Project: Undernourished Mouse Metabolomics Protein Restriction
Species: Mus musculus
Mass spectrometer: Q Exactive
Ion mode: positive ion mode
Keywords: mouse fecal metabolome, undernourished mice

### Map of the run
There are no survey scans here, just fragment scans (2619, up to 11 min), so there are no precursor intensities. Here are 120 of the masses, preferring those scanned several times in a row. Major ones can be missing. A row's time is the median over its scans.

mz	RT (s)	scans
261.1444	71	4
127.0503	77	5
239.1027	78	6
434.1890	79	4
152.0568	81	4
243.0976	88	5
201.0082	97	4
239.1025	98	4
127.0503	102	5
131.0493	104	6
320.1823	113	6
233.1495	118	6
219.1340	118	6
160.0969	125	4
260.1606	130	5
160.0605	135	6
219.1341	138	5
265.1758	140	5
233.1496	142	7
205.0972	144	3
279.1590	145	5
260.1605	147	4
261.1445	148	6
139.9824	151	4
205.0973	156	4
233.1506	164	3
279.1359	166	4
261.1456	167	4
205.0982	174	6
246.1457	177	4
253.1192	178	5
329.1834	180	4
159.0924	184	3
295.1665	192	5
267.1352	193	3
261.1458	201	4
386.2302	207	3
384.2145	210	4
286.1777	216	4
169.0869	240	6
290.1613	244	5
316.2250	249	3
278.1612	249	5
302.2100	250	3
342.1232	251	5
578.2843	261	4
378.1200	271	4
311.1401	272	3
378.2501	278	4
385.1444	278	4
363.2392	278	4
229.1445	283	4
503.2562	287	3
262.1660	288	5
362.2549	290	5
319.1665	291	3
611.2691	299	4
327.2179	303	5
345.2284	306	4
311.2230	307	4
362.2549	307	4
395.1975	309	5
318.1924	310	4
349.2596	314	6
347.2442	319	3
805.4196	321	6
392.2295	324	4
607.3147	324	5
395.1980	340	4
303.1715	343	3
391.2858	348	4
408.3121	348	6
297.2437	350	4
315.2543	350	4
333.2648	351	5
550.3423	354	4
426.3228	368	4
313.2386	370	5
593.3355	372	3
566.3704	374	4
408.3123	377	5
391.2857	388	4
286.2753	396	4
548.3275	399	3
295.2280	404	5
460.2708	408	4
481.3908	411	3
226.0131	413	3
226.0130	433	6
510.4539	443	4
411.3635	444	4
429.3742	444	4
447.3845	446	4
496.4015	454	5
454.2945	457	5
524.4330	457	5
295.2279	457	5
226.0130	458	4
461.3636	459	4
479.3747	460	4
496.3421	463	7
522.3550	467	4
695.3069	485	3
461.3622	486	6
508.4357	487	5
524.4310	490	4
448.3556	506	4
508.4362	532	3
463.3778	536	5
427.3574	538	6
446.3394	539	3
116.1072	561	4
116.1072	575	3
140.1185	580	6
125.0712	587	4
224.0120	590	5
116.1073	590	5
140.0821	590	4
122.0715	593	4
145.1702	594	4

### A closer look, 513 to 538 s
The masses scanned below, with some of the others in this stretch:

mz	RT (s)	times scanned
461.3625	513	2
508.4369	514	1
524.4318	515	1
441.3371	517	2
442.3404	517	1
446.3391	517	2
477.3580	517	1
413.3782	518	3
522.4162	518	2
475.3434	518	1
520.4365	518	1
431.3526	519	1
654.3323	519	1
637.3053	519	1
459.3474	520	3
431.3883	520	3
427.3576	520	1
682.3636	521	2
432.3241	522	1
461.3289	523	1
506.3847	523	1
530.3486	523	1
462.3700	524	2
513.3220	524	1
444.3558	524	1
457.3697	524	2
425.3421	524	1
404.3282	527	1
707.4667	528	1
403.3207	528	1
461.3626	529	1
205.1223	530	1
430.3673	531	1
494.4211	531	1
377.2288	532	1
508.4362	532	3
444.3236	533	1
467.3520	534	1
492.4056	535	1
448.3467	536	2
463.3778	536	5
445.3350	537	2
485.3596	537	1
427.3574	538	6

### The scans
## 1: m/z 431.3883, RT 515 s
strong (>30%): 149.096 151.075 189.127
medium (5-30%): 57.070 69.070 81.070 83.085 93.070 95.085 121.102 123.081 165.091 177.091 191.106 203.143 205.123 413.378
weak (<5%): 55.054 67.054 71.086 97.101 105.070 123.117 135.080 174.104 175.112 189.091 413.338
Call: Likely formula C29H50O2 ([M+H]+, ion C29H51O2+). Estimated probability 0.75.
Fragment ions:
  55.054 C4H7+
  57.070 C4H9+
  69.070 C5H9+
  81.070 C6H9+
  83.085 C6H11+
  93.070 C7H9+
  95.085 C7H11+
  97.101 C7H13+
  105.070 C8H9+
  121.102 C9H13+
  123.081 C8H11O+
  135.080 C9H11O+
  149.096 C10H13O+
  151.075 C9H11O2+
  165.091 C10H13O2+
  175.112 C12H15O+
  177.091 C11H13O2+
  189.127 C13H17O+
  191.106 C12H15O2+
  203.143 C14H19O+
  205.123 C13H17O2+
  413.378 C29H49O+
Ranked candidates for C29H50O2 [M+H]+:
  alpha-Tocopherol, Cc1c(C)c2c(c(C)c1O)CCC(C)(CCCC(C)CCCC(C)CCCC(C)C)O2, p=0.11
  Cc1c(C)c2c(c(C)c1O)CC(C)(CCCC(C)CCCC(C)CCCC(C)C)OC2, p=0.05
  COc1cc2c(c(C)c1C)OC(C)(CCCC(C)CCCC(C)CCCC(C)C)CC2, p=0.04
  something else, p=0.80

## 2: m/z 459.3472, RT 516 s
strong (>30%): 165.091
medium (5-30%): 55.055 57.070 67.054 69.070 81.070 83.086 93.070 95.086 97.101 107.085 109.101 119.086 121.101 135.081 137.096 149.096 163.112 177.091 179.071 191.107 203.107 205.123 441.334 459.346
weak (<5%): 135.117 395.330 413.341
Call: The ion is C29H47O4+. Estimated probability 1.00. Likely class: Prenol lipids.
Fragment ions:
  55.055 C4H7+
  57.070 C4H9+
  67.054 C5H7+
  69.070 C5H9+
  81.070 C6H9+
  83.086 C6H11+
  93.070 C7H9+
  95.086 C7H11+
  97.101 C7H13+
  107.085 C8H11+
  109.101 C8H13+
  119.086 C9H11+
  121.101 C9H13+
  135.081 C9H11O+
  135.117 C10H15+
  137.096 C9H13O+
  149.096 C10H13O+
  163.112 C11H15O+
  165.091 C10H13O2+
  177.091 C11H13O2+
  179.071 C10H11O3+
  191.107 C12H15O2+
  203.107 C13H15O2+
  205.123 C13H17O2+
  395.330 C28H43O+
  413.341 C28H45O2+
  441.334 C29H45O3+
  459.346 C29H47O4+ precursor

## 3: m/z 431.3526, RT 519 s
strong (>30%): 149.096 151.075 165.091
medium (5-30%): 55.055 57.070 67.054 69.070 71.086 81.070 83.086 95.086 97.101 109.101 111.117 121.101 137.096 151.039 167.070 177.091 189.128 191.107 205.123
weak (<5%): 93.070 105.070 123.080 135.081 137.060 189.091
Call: The ion is C28H47O3+. Estimated probability 0.99. Likely class: Prenol lipids.
Fragment ions:
  55.055 C4H7+
  57.070 C4H9+
  67.054 C5H7+
  69.070 C5H9+
  71.086 C5H11+
  81.070 C6H9+
  83.086 C6H11+
  93.070 C7H9+
  95.086 C7H11+
  97.101 C7H13+
  105.070 C8H9+
  109.101 C8H13+
  111.117 C8H15+
  121.101 C9H13+
  135.081 C9H11O+
  137.060 C8H9O2+
  137.096 C9H13O+
  149.096 C10H13O+
  151.039 C8H7O3+
  151.075 C9H11O2+
  165.091 C10H13O2+
  167.070 C9H11O3+
  177.091 C11H13O2+
  189.091 C12H13O2+
  189.128 C13H17O+
  191.107 C12H15O2+
  205.123 C13H17O2+

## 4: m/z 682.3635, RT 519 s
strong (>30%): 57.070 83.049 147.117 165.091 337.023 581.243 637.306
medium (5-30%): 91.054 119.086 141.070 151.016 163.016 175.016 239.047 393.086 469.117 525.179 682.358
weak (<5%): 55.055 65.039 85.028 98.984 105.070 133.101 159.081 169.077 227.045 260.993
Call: Neutral losses: C2H7N to 637.306. Small ions: 57.070 C4H9+.

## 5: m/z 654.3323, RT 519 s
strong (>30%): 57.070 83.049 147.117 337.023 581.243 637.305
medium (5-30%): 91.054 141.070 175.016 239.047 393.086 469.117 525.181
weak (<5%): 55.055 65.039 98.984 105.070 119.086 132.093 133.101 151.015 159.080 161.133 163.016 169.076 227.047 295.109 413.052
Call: Tentatively CC(C)(C)c1ccc(OP2(=O)OCC3(CO2)COP(=O)(Oc2ccc(C(C)(C)C)cc2C(C)(C)C)OC3)c(C(C)(C)C)c1 (C33H50O8P2, [M+NH4]+). Estimated probability 0.51.
Fragment ions:
  57.070 C4H9+
  83.049 C5H7O+
  91.054 C7H7+
  105.070 C8H9+
  119.086 C9H11+
  141.070 C11H9+
  147.117 C11H15+
  151.015 C4H8O4P+
  175.016 C6H8O4P+
  227.047 C10H12O4P+
  393.086 C15H23O8P2+
  469.117 C21H27O8P2+
  525.181 C25H35O8P2+
  581.243 C29H43O8P2+
  637.305 C33H51O8P2+
Ranked candidates for C33H50O8P2 [M+NH4]+:
  CC(C)(C)c1ccc(OP2(=O)OCC3(CO2)COP(=O)(Oc2ccc(C(C)(C)C)cc2C(C)(C)C)OC3)c(C(C)(C)C)c1, p=0.51
  something else, p=0.49

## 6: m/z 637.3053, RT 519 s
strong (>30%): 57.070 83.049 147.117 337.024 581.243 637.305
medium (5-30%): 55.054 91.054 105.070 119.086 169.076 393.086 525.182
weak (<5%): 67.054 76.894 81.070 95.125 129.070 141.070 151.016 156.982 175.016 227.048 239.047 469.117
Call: Appears at about the same time as scan 5, and together they fit one molecule, C33H50O8P2, as [M+NH4]+ there and [M+H]+ here. The ion is then C33H51O8P2+.
Fragment ions:
  55.054 C4H7+
  57.070 C4H9+
  83.049 C5H7O+
  91.054 C7H7+
  105.070 C8H9+
  119.086 C9H11+
  141.070 C11H9+
  147.117 C11H15+
  175.016 C6H8O4P+
  393.086 C15H23O8P2+
  525.182 C25H35O8P2+
  581.243 C29H43O8P2+
  637.305 C33H51O8P2+ precursor

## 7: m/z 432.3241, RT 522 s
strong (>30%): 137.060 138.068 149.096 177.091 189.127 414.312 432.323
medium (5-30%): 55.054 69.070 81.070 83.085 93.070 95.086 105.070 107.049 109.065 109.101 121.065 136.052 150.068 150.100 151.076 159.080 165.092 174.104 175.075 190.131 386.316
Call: Neutral losses: H2O to 414.312, CH2O2 to 386.316. Ranked ion formulas (unconfirmed): C25H42N3O3+, score 0.82. If right, neutral C25H41N3O3, [M+H]+. Under C25H42N3O3+: fragment formulas: 414.312 C25H40N3O2+, 386.316 C24H40N3O+, 189.127 C13H17O+, 177.091 C11H13O2+, 175.075 C11H11O2+, 174.104 C10H12N3+, 165.092 C10H13O2+, 159.080 C11H11O+, 151.076 C9H11O2+, 149.096 C10H13O+, 137.060 C8H9O2+, 121.065 C8H9O+, 109.101 C8H13+, 109.065 C7H9O+, 107.049 C7H7O+, 105.070 C8H9+, 95.086 C7H11+, 93.070 C7H9+, 83.085 C6H11+, 81.070 C6H9+, 69.070 C5H9+, 55.054 C4H7+.

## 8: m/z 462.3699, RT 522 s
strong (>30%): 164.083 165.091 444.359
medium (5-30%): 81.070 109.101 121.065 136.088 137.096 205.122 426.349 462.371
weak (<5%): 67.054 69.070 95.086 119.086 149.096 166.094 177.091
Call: Neutral losses: H2O to 444.359, 2 H2O to 426.349. Ranked ion formulas (unconfirmed): C27H48N3O3+, score 0.86; C25H53NO4P+, score 0.12. If right, neutral C27H47N3O3, [M+H]+. Under C27H48N3O3+: fragments: 444.359 C27H46N3O2+, 426.349 C27H44N3O+, 205.122 C13H17O2+, 165.091 C10H13O2+, 137.096 C9H13O+, 121.065 C8H9O+, 109.101 C8H13+, 81.070 C6H9+.

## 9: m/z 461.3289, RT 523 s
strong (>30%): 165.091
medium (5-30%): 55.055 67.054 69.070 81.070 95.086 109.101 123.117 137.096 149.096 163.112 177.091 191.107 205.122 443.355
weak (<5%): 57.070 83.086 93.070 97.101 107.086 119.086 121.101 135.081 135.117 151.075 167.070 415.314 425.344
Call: The ion is C28H45O5+. Estimated probability 0.99.
Fragment ions:
  55.055 C4H7+
  57.070 C4H9+
  67.054 C5H7+
  69.070 C5H9+
  81.070 C6H9+
  83.086 C6H11+
  95.086 C7H11+
  107.086 C8H11+
  109.101 C8H13+
  119.086 C9H11+
  123.117 C9H15+
  137.096 C9H13O+
  149.096 C10H13O+
  163.112 C11H15O+
  165.091 C10H13O2+
  167.070 C9H11O3+
  177.091 C11H13O2+
  191.107 C12H15O2+
  205.122 C13H17O2+
Ranked candidates for C28H44O5 [M+H]+:
  Cc1c(C)c2c(c(C)c1OC(=O)CCC(=O)O)CCC(C)(CCCC(C)CCCC(C)C)O2, p=0.10
  Cc1c(C)c2c(c(C)c1O)CCC(C)(CCCC(C)CCCC(C)CCCC(=O)C(=O)O)O2 (in silico), p=0.04
  Cc1c(C)c(C(CC(=O)O)C(=O)O)c(C)c2c1OC(C)(CCCC(C)CCCC(C)C)CC2, p=0.04
  something else, p=0.82

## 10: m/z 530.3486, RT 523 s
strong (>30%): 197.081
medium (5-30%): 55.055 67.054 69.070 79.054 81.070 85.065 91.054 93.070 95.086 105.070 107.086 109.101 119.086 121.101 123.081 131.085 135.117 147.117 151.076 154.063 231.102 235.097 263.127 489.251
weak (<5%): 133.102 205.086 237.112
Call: Ion formula probably C31H48NO6+. Estimated probability 0.70.
Fragment ions:
  55.055 C4H7+
  67.054 C5H7+
  69.070 C5H9+
  79.054 C6H7+
  81.070 C6H9+
  85.065 C5H9O+
  91.054 C7H7+
  93.070 C7H9+
  95.086 C7H11+
  105.070 C8H9+
  107.086 C8H11+
  109.101 C8H13+
  119.086 C9H11+
  121.101 C9H13+
  123.081 C8H11O+
  131.085 C10H11+
  133.102 C10H13+
  135.117 C10H15+
  147.117 C11H15+
  151.076 C9H11O2+
  197.081 C10H13O4+
  205.086 C12H13O3+
  231.102 C14H15O3+
  235.097 C13H15O4+
  237.112 C13H17O4+
  263.127 C15H19O4+

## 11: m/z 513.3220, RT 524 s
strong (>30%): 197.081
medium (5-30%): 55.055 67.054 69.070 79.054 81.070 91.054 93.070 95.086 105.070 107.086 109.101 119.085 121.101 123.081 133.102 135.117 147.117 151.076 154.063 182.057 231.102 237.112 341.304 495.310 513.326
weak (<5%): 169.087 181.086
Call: Ion formula probably C31H45O6+. Estimated probability 0.69.
Fragment ions:
  55.055 C4H7+
  67.054 C5H7+
  69.070 C5H9+
  79.054 C6H7+
  81.070 C6H9+
  91.054 C7H7+
  93.070 C7H9+
  95.086 C7H11+
  105.070 C8H9+
  107.086 C8H11+
  109.101 C8H13+
  119.085 C9H11+
  121.101 C9H13+
  123.081 C8H11O+
  133.102 C10H13+
  135.117 C10H15+
  147.117 C11H15+
  151.076 C9H11O2+
  169.087 C9H13O3+
  181.086 C10H13O3+
  197.081 C10H13O4+
  231.102 C14H15O3+
  237.112 C13H17O4+
  495.310 C31H43O5+
  513.326 C31H45O6+ precursor

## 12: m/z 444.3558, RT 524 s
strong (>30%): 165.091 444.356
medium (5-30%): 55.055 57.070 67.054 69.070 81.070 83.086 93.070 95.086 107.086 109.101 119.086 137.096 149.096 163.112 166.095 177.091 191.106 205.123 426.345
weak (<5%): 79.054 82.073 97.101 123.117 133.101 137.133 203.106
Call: The ion is C29H47O3+. What was isolated is the M+1 isotope of that ion. Estimated probability 0.95.

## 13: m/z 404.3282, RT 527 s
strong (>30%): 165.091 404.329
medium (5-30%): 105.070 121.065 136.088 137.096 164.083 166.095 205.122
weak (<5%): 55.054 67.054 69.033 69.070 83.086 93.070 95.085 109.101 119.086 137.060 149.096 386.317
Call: Ion formula probably C26H43O3+. What was isolated is the M+1 isotope of that ion. Estimated probability 0.77.

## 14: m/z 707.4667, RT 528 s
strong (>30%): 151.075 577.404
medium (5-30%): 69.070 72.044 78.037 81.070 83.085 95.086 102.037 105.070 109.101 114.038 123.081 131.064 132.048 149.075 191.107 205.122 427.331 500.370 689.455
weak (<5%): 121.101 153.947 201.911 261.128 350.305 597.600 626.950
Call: Neutral losses: H2O to 689.455. Small ions: 105.070 C8H9+, 83.085 C6H11+, 72.044 C3H6NO+, 69.070 C5H9+. Ranked ion formulas (unconfirmed): C39H67N2O7S+, score 0.10.

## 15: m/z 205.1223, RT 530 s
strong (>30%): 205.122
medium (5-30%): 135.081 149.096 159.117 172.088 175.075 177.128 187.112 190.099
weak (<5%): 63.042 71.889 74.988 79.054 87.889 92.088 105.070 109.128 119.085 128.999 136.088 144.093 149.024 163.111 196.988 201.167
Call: The ion is C13H17O2+. A better scan would help confirm this. Estimated probability 0.94.
Fragment ions:
  79.054 C6H7+
  105.070 C8H9+
  119.085 C9H11+
  135.081 C9H11O+
  149.096 C10H13O+
  159.117 C12H15+
  163.111 C11H15O+
  175.075 C11H11O2+
  177.128 C12H17O+
  187.112 C13H15O+
  205.122 C13H17O2+ precursor

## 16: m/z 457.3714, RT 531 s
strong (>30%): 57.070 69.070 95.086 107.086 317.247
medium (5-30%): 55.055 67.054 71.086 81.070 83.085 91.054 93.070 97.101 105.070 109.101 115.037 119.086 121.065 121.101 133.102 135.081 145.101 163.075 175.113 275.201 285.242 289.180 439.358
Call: Neutral losses: H2O to 439.358. Ranked ion formulas (unconfirmed): C30H49O3+, score 0.77. Under C30H49O3+: assigned product ions: 439.358 C30H47O2+, 317.247 C21H33O2+, 289.180 C18H25O3+, 285.242 C17H33O3+, 275.201 C18H27O2+, 175.113 C12H15O+, 163.075 C10H11O2+, 145.101 C11H13+, 135.081 C9H11O+, 133.102 C10H13+, 121.101 C9H13+, 121.065 C8H9O+, 119.086 C9H11+, 109.101 C8H13+, 107.086 C8H11+, 105.070 C8H9+, 97.101 C7H13+, 95.086 C7H11+, 93.070 C7H9+, 91.054 C7H7+, 83.085 C6H11+, 81.070 C6H9+, 71.086 C5H11+, 69.070 C5H9+, 67.054 C5H7+, 57.070 C4H9+, 55.055 C4H7+. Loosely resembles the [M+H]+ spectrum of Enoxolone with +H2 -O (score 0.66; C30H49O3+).

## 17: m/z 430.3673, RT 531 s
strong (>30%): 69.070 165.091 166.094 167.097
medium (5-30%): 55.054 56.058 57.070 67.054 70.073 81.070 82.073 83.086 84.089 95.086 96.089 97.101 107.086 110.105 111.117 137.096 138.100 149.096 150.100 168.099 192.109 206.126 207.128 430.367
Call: Small ions: 111.117 C8H15+, 97.101 C7H13+, 95.086 C7H11+, 83.086 C6H11+, 81.070 C6H9+, 69.070 C5H9+, 67.054 C5H7+, 57.070 C4H9+, 55.054 C4H7+.

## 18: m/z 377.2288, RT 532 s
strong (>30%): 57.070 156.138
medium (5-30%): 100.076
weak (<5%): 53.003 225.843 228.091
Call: Small ions: 57.070 C4H9+. Ranked ion formulas (unconfirmed): C17H33N2O7+, score 0.22.

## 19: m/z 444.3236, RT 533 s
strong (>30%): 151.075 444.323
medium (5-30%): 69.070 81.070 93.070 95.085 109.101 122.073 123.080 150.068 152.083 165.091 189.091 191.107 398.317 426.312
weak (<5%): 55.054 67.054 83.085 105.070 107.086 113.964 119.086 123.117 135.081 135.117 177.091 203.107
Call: Neutral losses: H2O to 426.312, CH2O2 to 398.317. Ranked ion formulas (unconfirmed): C26H42N3O3+, score 0.73; C24H47NO4P+, score 0.26. If right, neutral C26H41N3O3, [M+H]+. Under C26H42N3O3+: assigned ions: 426.312 C26H40N3O2+, 398.317 C25H40N3O+, 191.107 C12H15O2+, 189.091 C12H13O2+, 165.091 C10H13O2+, 152.083 C7H10N3O+, 151.075 C9H11O2+, 135.117 C10H15+, 135.081 C9H11O+, 123.080 C8H11O+, 109.101 C8H13+, 107.086 C8H11+, 95.085 C7H11+, 93.070 C7H9+, 83.085 C6H11+, 81.070 C6H9+, 69.070 C5H9+, 67.054 C5H7+, 55.054 C4H7+.

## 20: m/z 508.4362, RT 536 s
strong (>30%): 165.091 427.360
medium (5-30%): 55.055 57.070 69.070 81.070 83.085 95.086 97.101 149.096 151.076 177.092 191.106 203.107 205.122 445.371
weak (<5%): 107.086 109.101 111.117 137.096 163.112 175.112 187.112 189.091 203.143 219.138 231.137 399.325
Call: Likely formula C31H54O4 ([M+NH4]+, ion C31H58NO4+). Estimated probability 0.86. Likely class: Prenol lipids.
Fragment ions:
  55.055 C4H7+
  57.070 C4H9+
  69.070 C5H9+
  81.070 C6H9+
  83.085 C6H11+
  95.086 C7H11+
  97.101 C7H13+
  109.101 C8H13+
  137.096 C9H13O+
  149.096 C10H13O+
  151.076 C9H11O2+
  165.091 C10H13O2+
  177.092 C11H13O2+
  191.106 C12H15O2+
  203.107 C13H15O2+
  205.122 C13H17O2+
  427.360 C29H47O2+
  445.371 C29H49O3+

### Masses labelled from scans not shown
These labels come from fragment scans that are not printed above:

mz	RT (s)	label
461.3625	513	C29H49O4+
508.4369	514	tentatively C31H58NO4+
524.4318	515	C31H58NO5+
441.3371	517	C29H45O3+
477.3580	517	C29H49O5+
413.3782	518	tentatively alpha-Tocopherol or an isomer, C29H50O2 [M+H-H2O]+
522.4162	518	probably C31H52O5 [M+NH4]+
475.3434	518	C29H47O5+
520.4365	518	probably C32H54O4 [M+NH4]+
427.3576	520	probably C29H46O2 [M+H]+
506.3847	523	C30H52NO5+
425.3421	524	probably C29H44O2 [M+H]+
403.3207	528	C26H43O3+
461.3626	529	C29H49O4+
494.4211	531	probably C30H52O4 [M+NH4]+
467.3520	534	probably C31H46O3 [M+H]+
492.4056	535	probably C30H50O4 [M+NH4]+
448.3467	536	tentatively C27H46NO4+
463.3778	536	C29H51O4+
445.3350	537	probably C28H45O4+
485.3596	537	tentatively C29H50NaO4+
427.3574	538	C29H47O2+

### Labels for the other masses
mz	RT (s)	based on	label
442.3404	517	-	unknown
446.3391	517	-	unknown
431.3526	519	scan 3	C28H47O3+
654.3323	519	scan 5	tentatively CC(C)(C)c1ccc(OP2(=O)OCC3(CO2)COP(=O)(Oc2ccc(C(C)(C)C)cc2C(C)(C)C)OC3)c(C(C)(C)C)c1, C33H50O8P2 [M+NH4]+, usually a lab contaminant
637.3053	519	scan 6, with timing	probably [M+H]+ of the molecule that gives 654.3323 (C33H50O8P2), usually a lab contaminant
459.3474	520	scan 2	C29H47O4+
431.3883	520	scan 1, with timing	probably [M+H]+ of the molecule that gives 413.3782 (tentatively alpha-Tocopherol or an isomer)
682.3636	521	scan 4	unknown
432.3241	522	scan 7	unknown
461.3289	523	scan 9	C28H45O5+
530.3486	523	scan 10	tentatively C31H48NO6+
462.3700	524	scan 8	unknown
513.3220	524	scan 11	tentatively C31H45O6+
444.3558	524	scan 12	perhaps an isotope peak of C29H47O3+
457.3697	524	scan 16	unknown
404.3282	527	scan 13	perhaps an isotope peak of C26H43O3+
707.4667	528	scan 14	unknown
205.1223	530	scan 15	probably C13H17O2+
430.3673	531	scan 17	unknown
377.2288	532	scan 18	unknown
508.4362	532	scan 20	probably C31H54O4 [M+NH4]+
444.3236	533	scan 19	unknown

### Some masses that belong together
- At 518 s, 2 masses probably come from one molecule, tentatively alpha-Tocopherol or an isomer (C29H50O2): 413.3782 [M+H-H2O]+ and 431.3883 [M+H]+.
- At 519 s, 2 masses probably come from one molecule, tentatively CC(C)(C)c1ccc(OP2(=O)OCC3(CO2)COP(=O)(Oc2ccc(C(C)(C)C)cc2C(C)(C)C)OC3)c(C(C)(C)C)c1 (C33H50O8P2), usually a lab contaminant: 654.3323 [M+NH4]+ and 637.3053 [M+H]+.